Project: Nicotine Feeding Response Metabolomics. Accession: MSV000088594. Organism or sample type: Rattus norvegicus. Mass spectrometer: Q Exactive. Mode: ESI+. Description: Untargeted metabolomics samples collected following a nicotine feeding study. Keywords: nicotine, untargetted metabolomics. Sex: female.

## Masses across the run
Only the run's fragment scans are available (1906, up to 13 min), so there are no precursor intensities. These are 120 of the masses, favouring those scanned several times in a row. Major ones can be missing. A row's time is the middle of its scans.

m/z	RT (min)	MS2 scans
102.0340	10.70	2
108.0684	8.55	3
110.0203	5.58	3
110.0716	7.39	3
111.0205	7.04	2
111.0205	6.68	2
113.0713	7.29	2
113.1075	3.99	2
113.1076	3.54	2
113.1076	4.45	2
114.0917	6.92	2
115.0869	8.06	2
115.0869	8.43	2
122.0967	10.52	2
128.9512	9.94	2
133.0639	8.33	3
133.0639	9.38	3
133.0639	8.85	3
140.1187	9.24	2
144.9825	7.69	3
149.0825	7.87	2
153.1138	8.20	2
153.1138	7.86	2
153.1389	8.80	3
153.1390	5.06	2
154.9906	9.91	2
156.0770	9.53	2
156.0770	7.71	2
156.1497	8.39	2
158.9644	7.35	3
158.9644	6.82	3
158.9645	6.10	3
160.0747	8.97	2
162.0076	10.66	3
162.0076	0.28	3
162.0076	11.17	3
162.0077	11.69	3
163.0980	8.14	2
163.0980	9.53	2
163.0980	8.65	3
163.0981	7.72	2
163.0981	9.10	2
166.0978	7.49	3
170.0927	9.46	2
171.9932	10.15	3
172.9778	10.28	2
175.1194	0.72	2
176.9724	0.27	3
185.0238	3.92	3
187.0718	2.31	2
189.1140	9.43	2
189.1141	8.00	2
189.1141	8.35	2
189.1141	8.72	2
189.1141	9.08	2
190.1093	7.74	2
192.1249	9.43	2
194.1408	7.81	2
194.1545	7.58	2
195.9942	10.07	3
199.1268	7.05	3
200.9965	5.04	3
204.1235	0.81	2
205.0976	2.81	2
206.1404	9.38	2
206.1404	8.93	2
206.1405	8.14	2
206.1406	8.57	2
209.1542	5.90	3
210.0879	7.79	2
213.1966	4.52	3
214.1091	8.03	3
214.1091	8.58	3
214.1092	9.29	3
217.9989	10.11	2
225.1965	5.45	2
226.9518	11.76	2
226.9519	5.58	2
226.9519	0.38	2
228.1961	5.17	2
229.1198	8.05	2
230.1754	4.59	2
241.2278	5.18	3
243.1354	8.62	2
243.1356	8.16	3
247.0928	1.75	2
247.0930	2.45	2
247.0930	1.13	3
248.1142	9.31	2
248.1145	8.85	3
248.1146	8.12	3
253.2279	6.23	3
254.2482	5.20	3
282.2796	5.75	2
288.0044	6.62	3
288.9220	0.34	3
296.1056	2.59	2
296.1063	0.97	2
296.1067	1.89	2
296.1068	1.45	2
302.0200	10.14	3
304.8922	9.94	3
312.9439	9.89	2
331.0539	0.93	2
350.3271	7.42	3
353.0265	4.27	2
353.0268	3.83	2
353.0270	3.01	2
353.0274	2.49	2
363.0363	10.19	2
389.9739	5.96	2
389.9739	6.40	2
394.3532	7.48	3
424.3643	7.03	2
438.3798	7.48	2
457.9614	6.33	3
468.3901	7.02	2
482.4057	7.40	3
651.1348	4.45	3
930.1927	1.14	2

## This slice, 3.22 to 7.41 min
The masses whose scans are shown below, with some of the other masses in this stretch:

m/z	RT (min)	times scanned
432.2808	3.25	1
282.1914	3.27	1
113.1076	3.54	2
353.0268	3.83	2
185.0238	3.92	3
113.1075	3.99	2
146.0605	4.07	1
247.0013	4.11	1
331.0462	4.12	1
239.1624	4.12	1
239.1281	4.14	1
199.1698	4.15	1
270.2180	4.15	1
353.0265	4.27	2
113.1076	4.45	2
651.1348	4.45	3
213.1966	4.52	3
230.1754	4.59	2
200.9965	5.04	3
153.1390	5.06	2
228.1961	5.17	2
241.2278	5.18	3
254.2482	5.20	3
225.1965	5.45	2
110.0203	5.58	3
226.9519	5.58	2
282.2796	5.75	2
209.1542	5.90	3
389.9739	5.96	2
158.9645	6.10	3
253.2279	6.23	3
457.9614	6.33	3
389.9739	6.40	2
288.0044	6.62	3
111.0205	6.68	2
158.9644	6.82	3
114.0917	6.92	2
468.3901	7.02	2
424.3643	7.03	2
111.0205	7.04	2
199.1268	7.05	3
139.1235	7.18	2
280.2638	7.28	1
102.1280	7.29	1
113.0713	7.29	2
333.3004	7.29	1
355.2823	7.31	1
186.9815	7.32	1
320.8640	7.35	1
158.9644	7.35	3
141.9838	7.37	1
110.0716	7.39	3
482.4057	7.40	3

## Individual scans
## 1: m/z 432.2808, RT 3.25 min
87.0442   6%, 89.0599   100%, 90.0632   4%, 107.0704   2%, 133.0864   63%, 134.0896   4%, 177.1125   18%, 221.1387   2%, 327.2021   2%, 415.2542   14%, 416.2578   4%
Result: Likely Nonaethylene glycol, OCCOCCOCCOCCOCCOCCOCCOCCOCCO (C18H38O10, [M+NH4]+). Confidence 0.88.
Possible structures for C18H38O10 [M+NH4]+ (probability): Nonaethylene glycol, OCCOCCOCCOCCOCCOCCOCCOCCOCCO (88%); other (12%)
Peak assignments: 415.2542: C18H39O10+ (NH3 lost); 177.1125: C8H17O4+ (piece *CCOCCOCCOCCO); 133.0864: C6H13O3+ (piece *CCOCCOCCO); 89.0599: C4H9O2+ (piece *CCOCCO); 87.0442: C4H7O2+

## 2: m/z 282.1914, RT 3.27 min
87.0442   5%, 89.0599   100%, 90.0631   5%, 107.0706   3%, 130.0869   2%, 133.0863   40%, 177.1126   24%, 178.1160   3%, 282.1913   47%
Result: Likely 18-Crown-6, C1COCCOCCOCCOCCOCCO1 (C12H24O6, [M+NH4]+). Confidence 0.79.
Possible structures for C12H24O6 [M+NH4]+ (probability): 18-Crown-6, C1COCCOCCOCCOCCOCCO1 (79%); other (21%)
Peak assignments: 282.1913: C12H28NO6+ precursor; 177.1126: C8H17O4+ (C4H11NO2 lost); 133.0863: C6H13O3+ (C6H15NO3 lost); 89.0599: C4H9O2+ (C8H19NO4 lost); 87.0442: C4H7O2+

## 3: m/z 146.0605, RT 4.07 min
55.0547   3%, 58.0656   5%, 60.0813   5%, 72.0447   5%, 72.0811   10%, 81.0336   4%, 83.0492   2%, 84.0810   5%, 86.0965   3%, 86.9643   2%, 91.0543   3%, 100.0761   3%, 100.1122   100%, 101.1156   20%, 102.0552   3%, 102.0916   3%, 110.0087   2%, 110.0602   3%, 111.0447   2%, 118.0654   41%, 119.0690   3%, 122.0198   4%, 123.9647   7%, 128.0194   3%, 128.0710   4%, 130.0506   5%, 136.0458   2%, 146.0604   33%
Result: The ion is C9H8NO+. Much of the strong signal is not assigned to this ion.

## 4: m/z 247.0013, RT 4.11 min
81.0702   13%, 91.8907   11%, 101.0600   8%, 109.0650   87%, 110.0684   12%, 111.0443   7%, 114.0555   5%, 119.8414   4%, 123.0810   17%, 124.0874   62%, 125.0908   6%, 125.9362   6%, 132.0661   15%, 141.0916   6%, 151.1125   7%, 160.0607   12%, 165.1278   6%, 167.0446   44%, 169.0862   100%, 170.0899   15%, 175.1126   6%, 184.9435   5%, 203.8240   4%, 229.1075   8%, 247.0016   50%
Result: Neutral losses: SO3 to 167.0446. Small ions: 111.0443 C6H7O2+. No formula scored well. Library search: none.

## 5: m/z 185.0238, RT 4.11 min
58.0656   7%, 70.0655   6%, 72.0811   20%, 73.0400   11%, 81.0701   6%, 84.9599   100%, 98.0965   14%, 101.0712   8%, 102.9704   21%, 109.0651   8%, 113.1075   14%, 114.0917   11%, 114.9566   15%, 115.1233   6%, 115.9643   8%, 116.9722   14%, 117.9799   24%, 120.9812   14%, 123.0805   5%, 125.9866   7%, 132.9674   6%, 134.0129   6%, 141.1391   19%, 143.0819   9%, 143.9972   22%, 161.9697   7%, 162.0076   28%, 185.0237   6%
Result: Reads as inorganic or metal-containing ion. Confidence 0.80.

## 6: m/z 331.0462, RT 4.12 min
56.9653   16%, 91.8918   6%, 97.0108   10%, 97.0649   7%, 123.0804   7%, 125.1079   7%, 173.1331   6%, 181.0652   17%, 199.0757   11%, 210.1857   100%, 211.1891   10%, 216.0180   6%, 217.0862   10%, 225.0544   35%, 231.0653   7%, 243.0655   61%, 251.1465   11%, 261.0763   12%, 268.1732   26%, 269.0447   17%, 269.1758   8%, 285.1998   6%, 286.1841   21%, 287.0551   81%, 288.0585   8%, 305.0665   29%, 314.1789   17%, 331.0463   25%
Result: Small ions: 125.1079 C7H13N2+, 123.0804 C8H11O+, 97.0649 C6H9O+. No formula scored well. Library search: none.

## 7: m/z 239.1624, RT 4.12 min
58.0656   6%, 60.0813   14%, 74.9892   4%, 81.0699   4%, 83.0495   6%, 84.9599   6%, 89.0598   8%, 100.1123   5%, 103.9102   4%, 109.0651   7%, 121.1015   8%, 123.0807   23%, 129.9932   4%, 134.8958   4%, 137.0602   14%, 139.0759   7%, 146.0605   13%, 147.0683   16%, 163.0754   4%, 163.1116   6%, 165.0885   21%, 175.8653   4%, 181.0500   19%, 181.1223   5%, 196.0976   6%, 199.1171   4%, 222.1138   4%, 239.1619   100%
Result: Small ions: 100.1123 C6H14N+, 89.0598 C4H9O2+, 81.0699 C6H9+, 60.0813 C3H10N+, 58.0656 C3H8N+. Often a marker: 89.0598 (polyethylene glycol unit); isomers are possible. No formula scored well. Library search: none.

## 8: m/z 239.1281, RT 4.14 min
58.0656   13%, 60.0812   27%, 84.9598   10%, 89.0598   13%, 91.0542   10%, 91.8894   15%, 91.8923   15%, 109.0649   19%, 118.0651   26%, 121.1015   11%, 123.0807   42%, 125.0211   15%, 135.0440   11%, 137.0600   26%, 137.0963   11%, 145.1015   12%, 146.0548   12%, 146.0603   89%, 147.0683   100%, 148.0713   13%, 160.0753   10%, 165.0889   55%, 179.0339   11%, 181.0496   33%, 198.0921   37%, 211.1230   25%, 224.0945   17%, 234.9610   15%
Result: Tentative composition C13H19O4+. This scan alone may not settle the call.

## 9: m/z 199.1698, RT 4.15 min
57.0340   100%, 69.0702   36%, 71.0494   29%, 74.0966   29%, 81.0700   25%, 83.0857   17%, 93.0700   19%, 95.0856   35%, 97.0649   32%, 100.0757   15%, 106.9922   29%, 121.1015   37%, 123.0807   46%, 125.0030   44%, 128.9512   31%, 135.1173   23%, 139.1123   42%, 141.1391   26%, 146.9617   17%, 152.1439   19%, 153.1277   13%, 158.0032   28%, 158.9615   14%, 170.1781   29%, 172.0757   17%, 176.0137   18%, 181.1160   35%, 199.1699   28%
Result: Likely formula C12H22O2 ([M+H]+, ion C12H23O2+).

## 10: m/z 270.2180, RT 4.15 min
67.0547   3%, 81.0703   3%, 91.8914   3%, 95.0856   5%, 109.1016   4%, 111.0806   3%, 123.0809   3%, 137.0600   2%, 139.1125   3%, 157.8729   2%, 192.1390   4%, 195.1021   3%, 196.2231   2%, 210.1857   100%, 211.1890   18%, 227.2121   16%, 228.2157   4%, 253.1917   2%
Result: Likely formula C14H27N3O2 ([M+H]+, ion C14H28N3O2+). Confidence 0.89.
Peak assignments: 227.2121: C13H27N2O+ (HNCO lost); 210.1857: C13H24NO+ (CH4N2O lost); 192.1390: C12H18NO+; 95.0856: C7H11+ (C7H17N3O2 lost)

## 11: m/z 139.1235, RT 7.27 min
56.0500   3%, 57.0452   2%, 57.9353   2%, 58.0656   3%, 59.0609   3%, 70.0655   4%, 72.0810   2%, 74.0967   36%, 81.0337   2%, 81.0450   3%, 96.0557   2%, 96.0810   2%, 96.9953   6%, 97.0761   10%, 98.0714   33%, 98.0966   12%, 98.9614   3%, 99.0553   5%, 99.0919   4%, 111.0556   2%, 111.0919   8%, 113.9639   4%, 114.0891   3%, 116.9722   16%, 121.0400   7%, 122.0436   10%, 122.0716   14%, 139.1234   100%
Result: Tentative composition C8H15N2+. This spectrum alone may not be enough to confirm it.

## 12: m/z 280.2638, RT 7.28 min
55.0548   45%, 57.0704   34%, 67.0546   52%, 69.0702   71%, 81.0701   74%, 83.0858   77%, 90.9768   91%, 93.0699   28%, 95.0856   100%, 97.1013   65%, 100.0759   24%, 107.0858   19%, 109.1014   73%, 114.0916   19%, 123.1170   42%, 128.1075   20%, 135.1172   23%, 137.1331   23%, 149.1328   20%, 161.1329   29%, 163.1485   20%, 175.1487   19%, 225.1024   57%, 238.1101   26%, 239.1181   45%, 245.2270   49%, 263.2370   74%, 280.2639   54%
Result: Tentative composition C18H34NO+. Confidence 0.78.
Peak assignments: 280.2639: C18H34NO+ precursor; 263.2370: C18H31O+ (NH3 lost); 245.2270: C18H29+ (H2O + NH3 lost); 163.1485: C12H19+ (C6H15NO lost); 149.1328: C11H17+ (C7H17NO lost); 137.1331: C10H17+ (C8H17NO lost); 135.1172: C10H15+ (C8H19NO lost); 128.1075: C7H14NO+ (C11H20 lost); 123.1170: C9H15+ (C9H19NO lost); 114.0916: C6H12NO+ (C12H22 lost); 109.1014: C8H13+ (C10H21NO lost); 107.0858: C8H11+ (C10H23NO lost); 100.0759: C5H10NO+ (C13H24 lost); 97.1013: C7H13+ (C11H21NO lost); 95.0856: C7H11+ (C11H23NO lost); 93.0699: C7H9+ (C11H25NO lost); 83.0858: C6H11+ (C12H23NO lost); 81.0701: C6H9+ (C12H25NO lost); 69.0702: C5H9+; 67.0546: C5H7+; 57.0704: C4H9+; 55.0548: C4H7+

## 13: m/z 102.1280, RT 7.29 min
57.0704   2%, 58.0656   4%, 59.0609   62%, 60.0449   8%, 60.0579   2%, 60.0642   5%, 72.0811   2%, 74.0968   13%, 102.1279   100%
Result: The ion is C6H16N+.

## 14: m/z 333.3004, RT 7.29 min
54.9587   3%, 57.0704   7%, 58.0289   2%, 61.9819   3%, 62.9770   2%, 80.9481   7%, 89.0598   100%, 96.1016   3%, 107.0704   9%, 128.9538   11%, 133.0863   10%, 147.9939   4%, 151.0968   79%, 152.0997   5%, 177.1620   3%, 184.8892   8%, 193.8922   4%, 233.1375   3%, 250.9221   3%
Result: Tentatively 2-[2-(2-tridecoxyethoxy)ethoxy]ethanol, CCCCCCCCCCCCCOCCOCCOCCO or a related isomer (C19H40O4, [M+H]+). Confidence 0.70.
Peak assignments: 151.0968: C6H15O4+ (C13H26 lost); 107.0704: C4H11O3+; 57.0704: C4H9+

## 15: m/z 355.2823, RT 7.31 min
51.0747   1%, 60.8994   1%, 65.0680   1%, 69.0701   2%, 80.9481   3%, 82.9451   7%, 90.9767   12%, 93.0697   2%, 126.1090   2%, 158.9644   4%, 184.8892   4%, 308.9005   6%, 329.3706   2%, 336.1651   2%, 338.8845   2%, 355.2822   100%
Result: Appears at about the same time as scan 14, and together they fit one molecule, C19H40O4, as [M+H]+ there and [M+Na]+ here. That would make the ion C19H40NaO4+.

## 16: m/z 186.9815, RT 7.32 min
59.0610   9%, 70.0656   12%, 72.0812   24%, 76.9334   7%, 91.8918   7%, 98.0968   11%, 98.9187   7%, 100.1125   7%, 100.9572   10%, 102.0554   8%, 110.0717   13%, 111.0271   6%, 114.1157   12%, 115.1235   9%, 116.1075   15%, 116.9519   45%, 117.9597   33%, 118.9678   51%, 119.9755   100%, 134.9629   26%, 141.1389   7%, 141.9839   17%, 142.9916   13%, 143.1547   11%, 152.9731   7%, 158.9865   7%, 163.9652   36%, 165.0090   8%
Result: Reads as inorganic or metal-containing ion. This scan alone may not settle the call. Confidence 0.78.

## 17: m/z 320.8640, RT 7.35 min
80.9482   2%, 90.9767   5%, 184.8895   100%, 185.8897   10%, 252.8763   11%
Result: Reads as inorganic or metal-containing ion. Confidence 0.80.

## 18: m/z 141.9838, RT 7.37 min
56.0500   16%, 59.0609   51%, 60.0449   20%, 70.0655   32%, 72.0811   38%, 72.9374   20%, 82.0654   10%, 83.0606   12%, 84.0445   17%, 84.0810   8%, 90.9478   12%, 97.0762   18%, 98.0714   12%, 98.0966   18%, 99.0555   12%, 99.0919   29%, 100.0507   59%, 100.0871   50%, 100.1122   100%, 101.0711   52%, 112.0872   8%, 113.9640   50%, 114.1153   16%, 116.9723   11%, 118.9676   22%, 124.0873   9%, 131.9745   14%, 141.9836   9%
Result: No formula scored well. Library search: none.

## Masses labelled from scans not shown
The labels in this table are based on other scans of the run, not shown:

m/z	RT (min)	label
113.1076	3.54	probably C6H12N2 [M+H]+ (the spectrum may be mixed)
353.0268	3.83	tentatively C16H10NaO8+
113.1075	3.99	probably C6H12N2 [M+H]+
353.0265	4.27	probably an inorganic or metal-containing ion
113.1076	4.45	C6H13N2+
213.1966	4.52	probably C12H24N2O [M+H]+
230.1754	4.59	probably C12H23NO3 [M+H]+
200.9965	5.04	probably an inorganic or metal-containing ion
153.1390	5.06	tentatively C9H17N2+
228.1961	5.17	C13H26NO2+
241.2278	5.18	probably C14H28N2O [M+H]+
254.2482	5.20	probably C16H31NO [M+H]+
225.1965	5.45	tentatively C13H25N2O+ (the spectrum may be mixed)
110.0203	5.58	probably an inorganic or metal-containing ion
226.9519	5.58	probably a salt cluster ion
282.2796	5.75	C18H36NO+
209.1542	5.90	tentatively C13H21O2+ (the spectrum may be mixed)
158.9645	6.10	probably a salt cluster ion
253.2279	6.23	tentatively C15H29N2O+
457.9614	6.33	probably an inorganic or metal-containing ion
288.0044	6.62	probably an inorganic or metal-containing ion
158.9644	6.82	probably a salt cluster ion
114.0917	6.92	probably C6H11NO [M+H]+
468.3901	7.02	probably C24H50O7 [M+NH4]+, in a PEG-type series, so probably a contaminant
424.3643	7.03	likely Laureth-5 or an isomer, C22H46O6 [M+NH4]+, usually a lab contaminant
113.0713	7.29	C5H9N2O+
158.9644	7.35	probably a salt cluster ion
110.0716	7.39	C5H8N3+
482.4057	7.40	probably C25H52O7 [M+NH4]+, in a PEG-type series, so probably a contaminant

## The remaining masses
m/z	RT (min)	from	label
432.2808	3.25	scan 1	likely Nonaethylene glycol, C18H38O10 [M+NH4]+, usually a lab contaminant
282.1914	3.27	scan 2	likely 18-Crown-6, C12H24O6 [M+NH4]+, usually a lab contaminant
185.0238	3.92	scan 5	probably an inorganic or metal-containing ion
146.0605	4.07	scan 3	probably C9H8NO+ (the spectrum may be mixed)
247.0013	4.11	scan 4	no label
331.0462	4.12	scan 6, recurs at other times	no label (perhaps background, or a peak's tail)
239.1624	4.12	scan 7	no label
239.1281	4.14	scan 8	tentatively C13H19O4+
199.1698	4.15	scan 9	probably C12H22O2 [M+H]+
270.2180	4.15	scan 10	probably C14H27N3O2 [M+H]+
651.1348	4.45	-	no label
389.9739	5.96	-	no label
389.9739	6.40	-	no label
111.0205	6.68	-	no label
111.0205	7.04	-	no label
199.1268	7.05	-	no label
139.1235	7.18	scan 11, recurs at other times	tentatively C8H15N2+ (perhaps background, or a peak's tail)
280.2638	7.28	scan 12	tentatively C18H34NO+
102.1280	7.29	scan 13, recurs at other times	probably C6H16N+ (perhaps background, or a peak's tail)
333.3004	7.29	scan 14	tentatively 2-[2-(2-tridecoxyethoxy)ethoxy]ethanol or an isomer, C19H40O4 [M+H]+, usually a lab contaminant
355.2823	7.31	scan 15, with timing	probably [M+Na]+ of the molecule that gives 333.3004 (tentatively 2-[2-(2-tridecoxyethoxy)ethoxy]ethanol or an isomer), usually a lab contaminant
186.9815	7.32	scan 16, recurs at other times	probably an inorganic or metal-containing ion (perhaps background, or a peak's tail)
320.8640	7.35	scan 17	probably an inorganic or metal-containing ion
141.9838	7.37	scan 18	no label

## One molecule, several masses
- At 7.29 min, 2 masses probably come from one molecule, tentatively 2-[2-(2-tridecoxyethoxy)ethoxy]ethanol or an isomer (C19H40O4), usually a lab contaminant: 333.3004 [M+H]+ and 355.2823 [M+Na]+.